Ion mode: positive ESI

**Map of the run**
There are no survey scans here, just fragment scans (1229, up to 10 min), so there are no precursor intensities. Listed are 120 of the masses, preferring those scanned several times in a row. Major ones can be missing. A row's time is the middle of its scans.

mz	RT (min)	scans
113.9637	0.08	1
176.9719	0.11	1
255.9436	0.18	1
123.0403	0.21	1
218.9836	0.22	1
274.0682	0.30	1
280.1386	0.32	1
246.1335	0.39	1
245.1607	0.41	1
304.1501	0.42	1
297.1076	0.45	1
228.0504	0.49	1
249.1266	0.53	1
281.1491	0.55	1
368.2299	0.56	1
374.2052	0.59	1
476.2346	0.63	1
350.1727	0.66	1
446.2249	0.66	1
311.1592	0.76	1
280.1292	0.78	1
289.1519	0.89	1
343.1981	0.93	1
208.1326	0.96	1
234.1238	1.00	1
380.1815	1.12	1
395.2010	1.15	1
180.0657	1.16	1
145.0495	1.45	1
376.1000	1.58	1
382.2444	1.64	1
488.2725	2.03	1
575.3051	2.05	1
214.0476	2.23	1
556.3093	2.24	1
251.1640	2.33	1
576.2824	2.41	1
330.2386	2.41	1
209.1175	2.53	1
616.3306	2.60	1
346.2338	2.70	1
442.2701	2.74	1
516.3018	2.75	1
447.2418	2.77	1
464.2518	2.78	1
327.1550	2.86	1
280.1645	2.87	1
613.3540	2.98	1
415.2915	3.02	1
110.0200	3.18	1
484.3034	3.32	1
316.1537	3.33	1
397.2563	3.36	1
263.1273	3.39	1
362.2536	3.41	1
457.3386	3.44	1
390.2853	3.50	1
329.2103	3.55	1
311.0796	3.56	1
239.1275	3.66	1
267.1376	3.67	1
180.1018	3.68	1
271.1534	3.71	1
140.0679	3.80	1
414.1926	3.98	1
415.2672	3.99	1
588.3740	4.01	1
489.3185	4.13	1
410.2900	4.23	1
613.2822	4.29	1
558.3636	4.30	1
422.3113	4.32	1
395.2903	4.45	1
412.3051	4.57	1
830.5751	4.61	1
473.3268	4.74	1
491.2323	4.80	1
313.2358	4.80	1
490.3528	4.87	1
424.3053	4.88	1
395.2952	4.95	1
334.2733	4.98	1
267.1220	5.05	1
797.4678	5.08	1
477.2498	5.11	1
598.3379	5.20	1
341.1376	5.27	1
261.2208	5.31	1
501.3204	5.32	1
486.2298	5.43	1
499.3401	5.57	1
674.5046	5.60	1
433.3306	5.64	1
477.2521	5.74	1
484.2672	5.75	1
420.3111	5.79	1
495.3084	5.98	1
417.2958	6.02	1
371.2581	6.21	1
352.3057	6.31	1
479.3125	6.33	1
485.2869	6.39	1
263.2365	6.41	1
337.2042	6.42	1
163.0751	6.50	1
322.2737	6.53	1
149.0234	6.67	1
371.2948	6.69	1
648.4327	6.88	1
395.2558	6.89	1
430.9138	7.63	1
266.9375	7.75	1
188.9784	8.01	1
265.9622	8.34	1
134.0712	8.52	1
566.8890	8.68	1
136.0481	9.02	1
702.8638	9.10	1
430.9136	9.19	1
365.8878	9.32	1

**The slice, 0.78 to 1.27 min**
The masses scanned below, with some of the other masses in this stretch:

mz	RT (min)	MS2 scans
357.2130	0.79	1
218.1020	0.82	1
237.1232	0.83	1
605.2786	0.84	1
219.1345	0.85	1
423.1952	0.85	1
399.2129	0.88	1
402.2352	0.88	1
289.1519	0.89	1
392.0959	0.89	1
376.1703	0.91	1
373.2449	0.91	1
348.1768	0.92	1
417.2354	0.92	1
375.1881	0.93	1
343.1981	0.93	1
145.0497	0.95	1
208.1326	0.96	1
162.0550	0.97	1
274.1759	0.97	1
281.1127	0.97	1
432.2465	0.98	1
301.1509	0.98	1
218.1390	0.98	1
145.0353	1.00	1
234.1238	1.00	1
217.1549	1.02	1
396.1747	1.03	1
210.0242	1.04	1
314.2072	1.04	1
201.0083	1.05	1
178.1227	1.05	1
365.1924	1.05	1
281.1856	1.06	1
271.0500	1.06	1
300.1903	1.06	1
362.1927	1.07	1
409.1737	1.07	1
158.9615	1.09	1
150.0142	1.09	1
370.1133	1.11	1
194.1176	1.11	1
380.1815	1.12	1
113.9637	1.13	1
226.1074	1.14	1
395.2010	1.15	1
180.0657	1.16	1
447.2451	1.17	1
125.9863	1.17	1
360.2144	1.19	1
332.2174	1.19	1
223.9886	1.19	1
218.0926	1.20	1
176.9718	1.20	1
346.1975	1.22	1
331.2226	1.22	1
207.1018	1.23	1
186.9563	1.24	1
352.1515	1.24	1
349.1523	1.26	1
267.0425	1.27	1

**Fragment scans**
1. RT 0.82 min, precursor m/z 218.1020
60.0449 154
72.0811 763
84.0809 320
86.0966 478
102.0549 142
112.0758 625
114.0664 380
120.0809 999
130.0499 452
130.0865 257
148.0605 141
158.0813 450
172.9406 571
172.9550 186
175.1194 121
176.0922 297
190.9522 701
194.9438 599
Ion C9H16NO5+, likely [M+H]+ of C9H15NO5; structure open.
Peak formulas, by exact mass:
m/z 176.0922 C7H14NO4+
m/z 158.0813 C7H12NO3+
m/z 148.0605 C5H10NO4+
m/z 130.0865 C6H12NO2+
m/z 130.0499 C5H8NO3+
m/z 120.0809 C8H10N+
m/z 112.0758 C6H10NO+
m/z 102.0549 C4H8NO2+
m/z 86.0966 C5H12N+
m/z 84.0809 C5H10N+
m/z 72.0811 C4H10N+
m/z 60.0449 C2H6NO+

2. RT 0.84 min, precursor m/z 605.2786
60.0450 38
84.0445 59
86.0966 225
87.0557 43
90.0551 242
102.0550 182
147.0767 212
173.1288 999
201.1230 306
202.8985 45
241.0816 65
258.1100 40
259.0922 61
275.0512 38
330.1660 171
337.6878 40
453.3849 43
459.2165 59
Ion C24H41N6O12+, likely [M+H]+ of C24H40N6O12; structure open.
Peak formulas, by exact mass:
m/z 330.1660 C14H24N3O6+
m/z 259.0922 C10H15N2O6+
m/z 241.0816 C10H13N2O5+
m/z 201.1230 C9H17N2O3+
m/z 173.1288 C8H17N2O2+
m/z 147.0767 C5H11N2O3+
m/z 102.0550 C4H8NO2+
m/z 90.0551 C3H8NO2+
m/z 87.0557 C3H7N2O+
m/z 86.0966 C5H12N+
m/z 84.0445 C4H6NO+

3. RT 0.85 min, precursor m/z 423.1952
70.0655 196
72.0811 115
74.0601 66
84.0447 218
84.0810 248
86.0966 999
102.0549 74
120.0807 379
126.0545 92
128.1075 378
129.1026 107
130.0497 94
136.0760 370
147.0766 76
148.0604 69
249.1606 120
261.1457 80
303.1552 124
Ion formula probably C17H31N2O10+. This scan alone may not settle the call.
Ranked candidates for C17H30N2O10 [M+H]+:
N-Fructosyl isoleucylglutamate, CCC(C)C(NCC1(O)OCC(O)C(O)C1O)C(=O)NC(CCC(=O)O)C(=O)O 0.11
something else 0.89
Peak formulas, by exact mass:
m/z 303.1552 C13H23N2O6+
m/z 261.1457 C11H21N2O5+
m/z 249.1606 C14H21N2O2+
m/z 148.0604 C5H10NO4+
m/z 147.0766 C5H11N2O3+
m/z 136.0760 C8H10NO+
m/z 130.0497 C5H8NO3+
m/z 129.1026 C6H13N2O+
m/z 128.1075 C7H14NO+
m/z 126.0545 C6H8NO2+
m/z 120.0807 C8H10N+
m/z 102.0549 C4H8NO2+
m/z 86.0966 C5H12N+
m/z 84.0810 C5H10N+
m/z 84.0447 C4H6NO+
m/z 74.0601 C3H8NO+
m/z 72.0811 C4H10N+
m/z 70.0655 C4H8N+

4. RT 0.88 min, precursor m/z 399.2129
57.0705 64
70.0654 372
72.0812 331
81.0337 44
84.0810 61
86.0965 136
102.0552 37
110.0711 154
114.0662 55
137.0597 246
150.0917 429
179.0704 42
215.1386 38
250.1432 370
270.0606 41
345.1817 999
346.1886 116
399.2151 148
Precursor loses 3 H2O to 345.1817. Fragments with one fitting formula: 150.0917 C9H12NO+, 114.0662 C4H8N3O+, 110.0711 C5H8N3+, 86.0965 C5H12N+, 84.0810 C5H10N+, 72.0812 C4H10N+, 70.0654 C4H8N+, 57.0705 C4H9+. Commonly read as 110.0711 (histidine immonium), 70.0654 (proline immonium), though other structures fit. Candidate ion formulas, none certain: C19H31N2O7+, score 0.45. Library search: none.

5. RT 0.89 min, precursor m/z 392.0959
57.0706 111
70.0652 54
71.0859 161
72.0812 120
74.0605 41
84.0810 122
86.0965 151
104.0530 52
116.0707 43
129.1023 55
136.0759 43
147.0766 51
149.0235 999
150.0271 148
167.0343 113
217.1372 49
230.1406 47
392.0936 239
Fragments with one fitting formula: 147.0766 C5H11N2O3+, 129.1023 C6H13N2O+, 86.0965 C5H12N+, 84.0810 C5H10N+, 72.0812 C4H10N+, 71.0859 C5H11+, 70.0652 C4H8N+, 57.0706 C4H9+. Commonly read as 86.0965 (leucine or isoleucine immonium), though other structures fit. No formula scored well. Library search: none.

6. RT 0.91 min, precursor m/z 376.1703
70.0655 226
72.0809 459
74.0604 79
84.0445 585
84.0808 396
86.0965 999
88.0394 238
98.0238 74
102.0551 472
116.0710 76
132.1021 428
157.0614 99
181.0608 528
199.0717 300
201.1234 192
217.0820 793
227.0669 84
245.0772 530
Ion C15H26N3O8+, likely [M+H]+ of C15H25N3O8; structure open.
Ranked candidates for C15H25N3O8 [M+H]+:
Asp-Glu-Leu, CC(C)CC(NC(=O)C(CCC(=O)O)NC(=O)C(N)CC(=O)O)C(=O)O 0.10
Asp-Glu-Ile, CCC(C)C(NC(=O)C(CCC(=O)O)NC(=O)C(N)CC(=O)O)C(=O)O 0.07
Glu-Asp-Ile, CCC(C)C(NC(=O)C(CC(=O)O)NC(=O)C(N)CCC(=O)O)C(=O)O 0.04
something else 0.79
Peak formulas, by exact mass:
m/z 245.0772 C9H13N2O6+
m/z 227.0669 C9H11N2O5+
m/z 217.0820 C8H13N2O5+
m/z 201.1234 C9H17N2O3+
m/z 199.0717 C8H11N2O4+
m/z 181.0608 C8H9N2O3+
m/z 157.0614 C6H9N2O3+
m/z 132.1021 C6H14NO2+
m/z 116.0710 C5H10NO2+
m/z 102.0551 C4H8NO2+
m/z 98.0238 C4H4NO2+
m/z 88.0394 C3H6NO2+
m/z 86.0965 C5H12N+
m/z 84.0808 C5H10N+
m/z 84.0445 C4H6NO+
m/z 74.0604 C3H8NO+
m/z 72.0809 C4H10N+
m/z 70.0655 C4H8N+

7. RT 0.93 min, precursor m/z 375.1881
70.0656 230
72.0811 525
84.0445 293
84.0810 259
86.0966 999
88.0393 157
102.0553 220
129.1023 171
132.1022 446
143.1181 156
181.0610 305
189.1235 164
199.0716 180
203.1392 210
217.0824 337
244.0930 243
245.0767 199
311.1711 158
Ion C15H27N4O7+, likely [M+H]+ of C15H26N4O7; structure open.
Peak formulas, by exact mass:
m/z 311.1711 C14H23N4O4+
m/z 245.0767 C9H13N2O6+
m/z 244.0930 C9H14N3O5+
m/z 217.0824 C8H13N2O5+
m/z 203.1392 C9H19N2O3+
m/z 199.0716 C8H11N2O4+
m/z 189.1235 C8H17N2O3+
m/z 181.0610 C8H9N2O3+
m/z 143.1181 C7H15N2O+
m/z 132.1022 C6H14NO2+
m/z 129.1023 C6H13N2O+
m/z 102.0553 C4H8NO2+
m/z 88.0393 C3H6NO2+
m/z 86.0966 C5H12N+
m/z 84.0810 C5H10N+
m/z 84.0445 C4H6NO+
m/z 72.0811 C4H10N+
m/z 70.0656 C4H8N+

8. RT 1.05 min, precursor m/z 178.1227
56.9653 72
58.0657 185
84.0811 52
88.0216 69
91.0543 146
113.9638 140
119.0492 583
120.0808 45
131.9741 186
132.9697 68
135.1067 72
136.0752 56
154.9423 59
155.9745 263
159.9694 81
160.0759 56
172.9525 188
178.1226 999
Ion formula C11H16NO+; adduct and structure open.

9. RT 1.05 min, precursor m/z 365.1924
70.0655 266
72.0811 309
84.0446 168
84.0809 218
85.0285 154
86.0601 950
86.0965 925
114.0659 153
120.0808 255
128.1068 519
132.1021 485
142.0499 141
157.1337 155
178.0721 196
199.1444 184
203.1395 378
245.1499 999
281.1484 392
Ion C15H29N2O8+, likely [M+H]+ of C15H28N2O8; structure open. Class: Carboxylic acids and derivatives. This scan alone may not settle the call.
Peak formulas, by exact mass:
m/z 281.1484 C14H21N2O4+
m/z 245.1499 C11H21N2O4+
m/z 203.1395 C9H19N2O3+
m/z 199.1444 C10H19N2O2+
m/z 178.0721 C6H12NO5+
m/z 157.1337 C8H17N2O+
m/z 142.0499 C6H8NO3+
m/z 132.1021 C6H14NO2+
m/z 128.1068 C7H14NO+
m/z 120.0808 C8H10N+
m/z 86.0965 C5H12N+
m/z 86.0601 C4H8NO+
m/z 85.0285 C4H5O2+
m/z 84.0809 C5H10N+
m/z 84.0446 C4H6NO+
m/z 72.0811 C4H10N+
m/z 70.0655 C4H8N+

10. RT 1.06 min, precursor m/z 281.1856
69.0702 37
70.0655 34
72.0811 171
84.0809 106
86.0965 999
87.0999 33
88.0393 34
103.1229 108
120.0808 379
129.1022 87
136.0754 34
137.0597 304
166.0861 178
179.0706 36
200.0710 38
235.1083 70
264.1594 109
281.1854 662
Ion formula C15H25N2O3+; adduct and structure open.
Peak formulas, by exact mass:
m/z 281.1854 C15H25N2O3+ (precursor)
m/z 264.1594 C15H22NO3+
m/z 166.0861 C9H12NO2+
m/z 137.0597 C8H9O2+
m/z 129.1022 C6H13N2O+
m/z 120.0808 C8H10N+
m/z 103.1229 C5H15N2+
m/z 86.0965 C5H12N+
m/z 84.0809 C5H10N+
m/z 72.0811 C4H10N+

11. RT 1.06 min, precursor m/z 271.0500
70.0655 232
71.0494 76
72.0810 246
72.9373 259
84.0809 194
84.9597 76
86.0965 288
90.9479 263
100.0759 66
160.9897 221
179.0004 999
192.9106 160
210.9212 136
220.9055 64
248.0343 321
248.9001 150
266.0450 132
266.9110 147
Reads as iron adduct ion (FeC7H20N2O3Cl+).

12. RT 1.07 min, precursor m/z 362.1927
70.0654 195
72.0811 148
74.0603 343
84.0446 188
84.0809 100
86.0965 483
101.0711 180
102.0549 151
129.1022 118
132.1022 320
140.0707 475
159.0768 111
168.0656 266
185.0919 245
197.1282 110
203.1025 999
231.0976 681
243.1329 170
Ion C15H28N3O7+, likely [M+H]+ of C15H27N3O7; structure open.
Ranked candidates for C15H27N3O7 [M+H]+:
Thr-Glu-Leu, CC(C)CC(NC(=O)C(CCC(=O)O)NC(=O)C(N)C(C)O)C(=O)O 0.25
Thr-Glu-Ile, CCC(C)C(NC(=O)C(CCC(=O)O)NC(=O)C(N)C(C)O)C(=O)O 0.09
something else 0.66
Peak formulas, by exact mass:
m/z 231.0976 C9H15N2O5+
m/z 203.1025 C8H15N2O4+
m/z 197.1282 C10H17N2O2+
m/z 185.0919 C8H13N2O3+
m/z 168.0656 C8H10NO3+
m/z 159.0768 C6H11N2O3+
m/z 140.0707 C7H10NO2+
m/z 132.1022 C6H14NO2+
m/z 129.1022 C6H13N2O+
m/z 102.0549 C4H8NO2+
m/z 101.0711 C4H9N2O+
m/z 86.0965 C5H12N+
m/z 84.0809 C5H10N+
m/z 84.0446 C4H6NO+
m/z 74.0603 C3H8NO+
m/z 72.0811 C4H10N+
m/z 70.0654 C4H8N+

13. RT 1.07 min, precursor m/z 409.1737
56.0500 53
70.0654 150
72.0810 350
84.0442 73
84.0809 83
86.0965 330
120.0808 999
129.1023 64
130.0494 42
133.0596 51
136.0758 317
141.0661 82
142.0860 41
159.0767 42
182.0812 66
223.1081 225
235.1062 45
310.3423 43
Ion C18H25N4O7+, likely [M+H]+ of C18H24N4O7; structure open.
Peak formulas, by exact mass:
m/z 223.1081 C11H15N2O3+
m/z 182.0812 C9H12NO3+
m/z 159.0767 C6H11N2O3+
m/z 142.0860 C7H12NO2+
m/z 141.0661 C6H9N2O2+
m/z 136.0758 C8H10NO+
m/z 130.0494 C5H8NO3+
m/z 129.1023 C6H13N2O+
m/z 120.0808 C8H10N+
m/z 86.0965 C5H12N+
m/z 84.0809 C5H10N+
m/z 84.0442 C4H6NO+
m/z 72.0810 C4H10N+
m/z 70.0654 C4H8N+
m/z 56.0500 C3H6N+

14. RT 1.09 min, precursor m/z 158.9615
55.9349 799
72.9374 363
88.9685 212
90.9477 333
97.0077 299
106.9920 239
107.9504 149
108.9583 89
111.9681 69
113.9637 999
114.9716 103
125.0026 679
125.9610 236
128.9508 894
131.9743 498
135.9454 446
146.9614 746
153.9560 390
Likely salt cluster ion.

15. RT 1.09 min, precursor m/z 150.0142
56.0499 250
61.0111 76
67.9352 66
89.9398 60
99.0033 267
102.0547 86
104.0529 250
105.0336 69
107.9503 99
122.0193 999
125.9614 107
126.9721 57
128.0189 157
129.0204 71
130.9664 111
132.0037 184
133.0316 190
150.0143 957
Precursor loses H2O to 132.0037, CO to 122.0193. No formula scored well. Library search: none.

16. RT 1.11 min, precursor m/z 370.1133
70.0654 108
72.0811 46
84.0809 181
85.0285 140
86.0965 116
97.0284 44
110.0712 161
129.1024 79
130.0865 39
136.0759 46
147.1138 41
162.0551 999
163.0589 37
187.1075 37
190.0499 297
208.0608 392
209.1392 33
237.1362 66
Ion C16H20NO9+, likely [M+H]+ of C16H19NO9; structure open.
Ranked candidates for C16H19NO9 [M+H]+:
7-hydroxy-2-oxindole-3-acetic acid beta-glucoside, O=C(O)CC1C(=O)Nc2c(OC3OC(CO)C(O)C(O)C3O)cccc21 0.22
something else 0.78
Peak formulas, by exact mass:
m/z 208.0608 C10H10NO4+
m/z 190.0499 C10H8NO3+
m/z 162.0551 C9H8NO2+
m/z 136.0759 C8H10NO+
m/z 97.0284 C5H5O2+
m/z 86.0965 C5H12N+
m/z 85.0285 C4H5O2+
m/z 84.0809 C5H10N+
m/z 72.0811 C4H10N+
m/z 70.0654 C4H8N+

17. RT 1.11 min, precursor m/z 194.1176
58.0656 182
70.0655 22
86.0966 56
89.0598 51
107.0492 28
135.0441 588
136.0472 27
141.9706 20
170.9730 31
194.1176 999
[M]+ of C11H16NO2; best candidate, uncertain: (4-carboxyphenyl)methyl-trimethylazanium, C[N+](C)(C)Cc1ccc(C(=O)O)cc1.
Ranked candidates for C11H16NO2 [M]+:
(4-carboxyphenyl)methyl-trimethylazanium, C[N+](C)(C)Cc1ccc(C(=O)O)cc1 0.56
(3-carboxyphenyl)methyl-trimethylazanium, C[N+](C)(C)Cc1cccc(C(=O)O)c1 0.06
something else 0.38
Peak formulas, by exact mass:
m/z 194.1176 C11H16NO2+ (precursor)
m/z 135.0441 C8H7O2+
m/z 107.0492 C7H7O+
m/z 86.0966 C5H12N+
m/z 58.0656 C3H8N+

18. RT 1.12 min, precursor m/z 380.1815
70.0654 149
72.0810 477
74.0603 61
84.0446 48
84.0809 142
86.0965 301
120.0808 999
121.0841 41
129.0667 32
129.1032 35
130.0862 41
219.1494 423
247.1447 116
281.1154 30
Tentatively Val-Phe-Asp, CC(C)C(N)C(=O)NC(Cc1ccccc1)C(=O)NC(CC(=O)O)C(=O)O or a related isomer (C18H25N3O6, [M+H]+).
Peak formulas, by exact mass:
m/z 247.1447 C14H19N2O2+
m/z 219.1494 C13H19N2O+
m/z 130.0862 C6H12NO2+
m/z 120.0808 C8H10N+
m/z 86.0965 C5H12N+
m/z 84.0809 C5H10N+
m/z 84.0446 C4H6NO+
m/z 74.0603 C3H8NO+
m/z 72.0810 C4H10N+
m/z 70.0654 C4H8N+

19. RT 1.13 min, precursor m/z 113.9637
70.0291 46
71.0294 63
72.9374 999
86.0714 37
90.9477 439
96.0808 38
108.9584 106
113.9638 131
Reads as iron adduct ion (FeC2H4NO+).

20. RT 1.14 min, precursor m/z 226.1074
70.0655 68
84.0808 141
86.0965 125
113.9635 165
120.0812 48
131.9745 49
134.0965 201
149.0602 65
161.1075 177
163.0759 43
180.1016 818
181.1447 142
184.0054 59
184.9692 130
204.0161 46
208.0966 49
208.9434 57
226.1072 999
Ion C11H16NO4+, likely [M+H]+ of C11H15NO4; structure open.
Peak formulas, by exact mass:
m/z 226.1072 C11H16NO4+ (precursor)
m/z 208.0966 C11H14NO3+
m/z 180.1016 C10H14NO2+
m/z 163.0759 C10H11O2+
m/z 149.0602 C9H9O2+
m/z 134.0965 C9H12N+
m/z 120.0812 C8H10N+
m/z 86.0965 C5H12N+
m/z 84.0808 C5H10N+
m/z 70.0655 C4H8N+

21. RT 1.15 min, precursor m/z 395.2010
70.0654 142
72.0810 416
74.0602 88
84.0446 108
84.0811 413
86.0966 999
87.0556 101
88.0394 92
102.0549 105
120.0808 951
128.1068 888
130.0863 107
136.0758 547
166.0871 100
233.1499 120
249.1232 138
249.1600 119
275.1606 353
Ion formula probably C19H28N3O6+. The selected precursor is its M+1 isotope peak.

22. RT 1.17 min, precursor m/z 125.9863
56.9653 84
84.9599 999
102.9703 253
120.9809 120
Reads as calcium adduct ion (CaC3H4NO2+).

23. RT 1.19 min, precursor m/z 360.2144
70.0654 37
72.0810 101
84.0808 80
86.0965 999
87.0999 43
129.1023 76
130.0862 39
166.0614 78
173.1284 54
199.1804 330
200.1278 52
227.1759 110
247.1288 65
Tentatively Leu-Leu-Asp, CC(C)CC(N)C(=O)NC(CC(C)C)C(=O)NC(CC(=O)O)C(=O)O or a related isomer (C16H29N3O6, [M+H]+).
Ranked candidates for C16H29N3O6 [M+H]+:
Leu-Leu-Asp, CC(C)CC(N)C(=O)NC(CC(C)C)C(=O)NC(CC(=O)O)C(=O)O 0.30
Leu-Ile-Asp, CCC(C)C(NC(=O)C(N)CC(C)C)C(=O)NC(CC(=O)O)C(=O)O 0.07
Ile-Leu-Asp, CCC(C)C(N)C(=O)NC(CC(C)C)C(=O)NC(CC(=O)O)C(=O)O 0.05
Ile-Ile-Asp, CCC(C)C(N)C(=O)NC(C(=O)NC(CC(=O)O)C(=O)O)C(C)CC 0.05
something else 0.53
Peak formulas, by exact mass:
m/z 247.1288 C10H19N2O5+
m/z 227.1759 C12H23N2O2+
m/z 200.1278 C10H18NO3+
m/z 199.1804 C11H23N2O+
m/z 173.1284 C8H17N2O2+
m/z 166.0614 C7H8N3O2+
m/z 129.1023 C6H13N2O+
m/z 86.0965 C5H12N+
m/z 84.0808 C5H10N+
m/z 72.0810 C4H10N+

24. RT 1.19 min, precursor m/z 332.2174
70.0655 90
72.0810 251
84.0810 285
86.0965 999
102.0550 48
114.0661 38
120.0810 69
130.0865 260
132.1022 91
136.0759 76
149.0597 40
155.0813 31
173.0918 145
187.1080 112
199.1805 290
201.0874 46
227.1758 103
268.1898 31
Ion C15H30N3O5+, likely [M+H]+ of C15H29N3O5; structure open.
Ranked candidates for C15H29N3O5 [M+H]+:
Leu-Leu-Ser, CC(C)CC(N)C(=O)NC(CC(C)C)C(=O)NC(CO)C(=O)O 0.15
Ile-Leu-Ser, CCC(C)C(N)C(=O)NC(CC(C)C)C(=O)NC(CO)C(=O)O 0.07
Leu-Ile-Ser, CCC(C)C(NC(=O)C(N)CC(C)C)C(=O)NC(CO)C(=O)O 0.06
something else 0.72
Peak formulas, by exact mass:
m/z 227.1758 C12H23N2O2+
m/z 201.0874 C8H13N2O4+
m/z 199.1805 C11H23N2O+
m/z 187.1080 C8H15N2O3+
m/z 173.0918 C7H13N2O3+
m/z 149.0597 C9H9O2+
m/z 136.0759 C8H10NO+
m/z 132.1022 C6H14NO2+
m/z 130.0865 C6H12NO2+
m/z 120.0810 C8H10N+
m/z 102.0550 C4H8NO2+
m/z 86.0965 C5H12N+
m/z 84.0810 C5H10N+
m/z 72.0810 C4H10N+
m/z 70.0655 C4H8N+

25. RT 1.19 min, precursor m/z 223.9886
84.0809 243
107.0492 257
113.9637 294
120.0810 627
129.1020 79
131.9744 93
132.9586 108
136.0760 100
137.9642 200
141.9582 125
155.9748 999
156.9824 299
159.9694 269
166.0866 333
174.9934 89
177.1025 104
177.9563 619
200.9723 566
Likely inorganic or metal-containing ion.

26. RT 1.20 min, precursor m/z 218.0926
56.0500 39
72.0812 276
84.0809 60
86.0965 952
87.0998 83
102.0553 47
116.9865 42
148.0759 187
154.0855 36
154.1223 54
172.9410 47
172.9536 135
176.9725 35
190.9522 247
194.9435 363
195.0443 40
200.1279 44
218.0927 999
Ion formula probably C11H12N3O2+.

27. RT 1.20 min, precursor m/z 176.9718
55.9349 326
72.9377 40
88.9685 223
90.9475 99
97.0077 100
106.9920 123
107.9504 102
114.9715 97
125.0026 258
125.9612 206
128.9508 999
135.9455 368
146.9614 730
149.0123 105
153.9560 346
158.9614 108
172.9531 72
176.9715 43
Likely inorganic or metal-containing ion.

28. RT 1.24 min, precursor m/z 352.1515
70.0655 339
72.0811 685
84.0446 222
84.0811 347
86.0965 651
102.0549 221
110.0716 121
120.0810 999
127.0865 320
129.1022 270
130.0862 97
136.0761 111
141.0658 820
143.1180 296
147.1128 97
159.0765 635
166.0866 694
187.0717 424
Ion formula C16H27KNO5+; adduct and structure open. Another ion of the same compound would help confirm this.
Peak formulas, by exact mass:
m/z 166.0866 C9H12NO2+
m/z 136.0761 C8H10NO+
m/z 130.0862 C6H12NO2+
m/z 120.0810 C8H10N+
m/z 102.0549 C4H8NO2+
m/z 86.0965 C5H12N+
m/z 84.0811 C5H10N+
m/z 84.0446 C4H6NO+
m/z 72.0811 C4H10N+
m/z 70.0655 C4H8N+

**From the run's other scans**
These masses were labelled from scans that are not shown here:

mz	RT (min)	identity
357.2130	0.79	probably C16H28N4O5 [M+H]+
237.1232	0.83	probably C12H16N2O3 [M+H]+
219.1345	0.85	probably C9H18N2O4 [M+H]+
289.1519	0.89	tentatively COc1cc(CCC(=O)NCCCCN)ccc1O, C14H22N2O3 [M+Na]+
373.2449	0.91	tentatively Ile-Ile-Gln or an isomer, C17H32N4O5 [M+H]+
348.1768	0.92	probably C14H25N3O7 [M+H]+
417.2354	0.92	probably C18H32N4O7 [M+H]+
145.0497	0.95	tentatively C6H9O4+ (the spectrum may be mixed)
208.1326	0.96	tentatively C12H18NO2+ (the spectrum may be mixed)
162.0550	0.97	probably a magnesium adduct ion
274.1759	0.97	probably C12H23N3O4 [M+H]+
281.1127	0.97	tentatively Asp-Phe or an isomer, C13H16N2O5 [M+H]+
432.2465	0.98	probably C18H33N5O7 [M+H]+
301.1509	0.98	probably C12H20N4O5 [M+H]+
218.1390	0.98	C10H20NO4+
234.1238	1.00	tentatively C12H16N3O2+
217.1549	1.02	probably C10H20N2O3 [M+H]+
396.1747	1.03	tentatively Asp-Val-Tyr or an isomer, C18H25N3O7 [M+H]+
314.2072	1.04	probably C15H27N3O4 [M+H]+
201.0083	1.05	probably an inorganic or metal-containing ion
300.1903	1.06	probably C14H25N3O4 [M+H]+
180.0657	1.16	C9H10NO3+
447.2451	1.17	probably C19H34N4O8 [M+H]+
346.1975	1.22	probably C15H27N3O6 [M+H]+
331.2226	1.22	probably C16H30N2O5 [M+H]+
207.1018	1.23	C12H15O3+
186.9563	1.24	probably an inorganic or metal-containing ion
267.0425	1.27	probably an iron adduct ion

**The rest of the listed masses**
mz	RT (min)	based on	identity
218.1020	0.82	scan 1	probably C9H15NO5 [M+H]+
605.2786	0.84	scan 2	probably C24H40N6O12 [M+H]+
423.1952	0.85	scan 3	tentatively C17H31N2O10+
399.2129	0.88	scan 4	not assigned
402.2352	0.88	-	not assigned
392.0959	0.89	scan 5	not assigned
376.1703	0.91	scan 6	probably C15H25N3O8 [M+H]+
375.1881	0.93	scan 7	probably C15H26N4O7 [M+H]+
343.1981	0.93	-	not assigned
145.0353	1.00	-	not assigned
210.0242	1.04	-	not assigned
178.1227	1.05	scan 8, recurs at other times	probably C11H16NO+ (perhaps background, or a peak's tail)
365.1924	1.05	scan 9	probably C15H28N2O8 [M+H]+
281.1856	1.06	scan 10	C15H25N2O3+
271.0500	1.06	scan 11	probably an iron adduct ion
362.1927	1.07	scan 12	probably C15H27N3O7 [M+H]+
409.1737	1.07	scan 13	probably C18H24N4O7 [M+H]+
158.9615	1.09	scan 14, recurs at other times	probably a salt cluster ion (perhaps background, or a peak's tail)
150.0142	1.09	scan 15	not assigned
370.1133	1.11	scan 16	probably C16H19NO9 [M+H]+
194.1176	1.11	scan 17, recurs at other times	tentatively (4-carboxyphenyl)methyl-trimethylazanium, C11H16NO2 [M]+, usually a lab contaminant (perhaps background, or a peak's tail)
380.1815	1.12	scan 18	tentatively Val-Phe-Asp or an isomer, C18H25N3O6 [M+H]+
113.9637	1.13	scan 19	probably an iron adduct ion
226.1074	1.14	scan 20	probably C11H15NO4 [M+H]+
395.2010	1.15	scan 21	perhaps an isotope peak of C19H28N3O6+
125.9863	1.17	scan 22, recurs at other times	probably a calcium adduct ion (perhaps background, or a peak's tail)
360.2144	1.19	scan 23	tentatively Leu-Leu-Asp or an isomer, C16H29N3O6 [M+H]+
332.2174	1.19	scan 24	probably C15H29N3O5 [M+H]+
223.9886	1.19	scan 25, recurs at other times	probably an inorganic or metal-containing ion (perhaps background, or a peak's tail)
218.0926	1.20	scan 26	tentatively C11H12N3O2+
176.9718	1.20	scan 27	probably an inorganic or metal-containing ion
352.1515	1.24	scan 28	probably C16H27KNO5+
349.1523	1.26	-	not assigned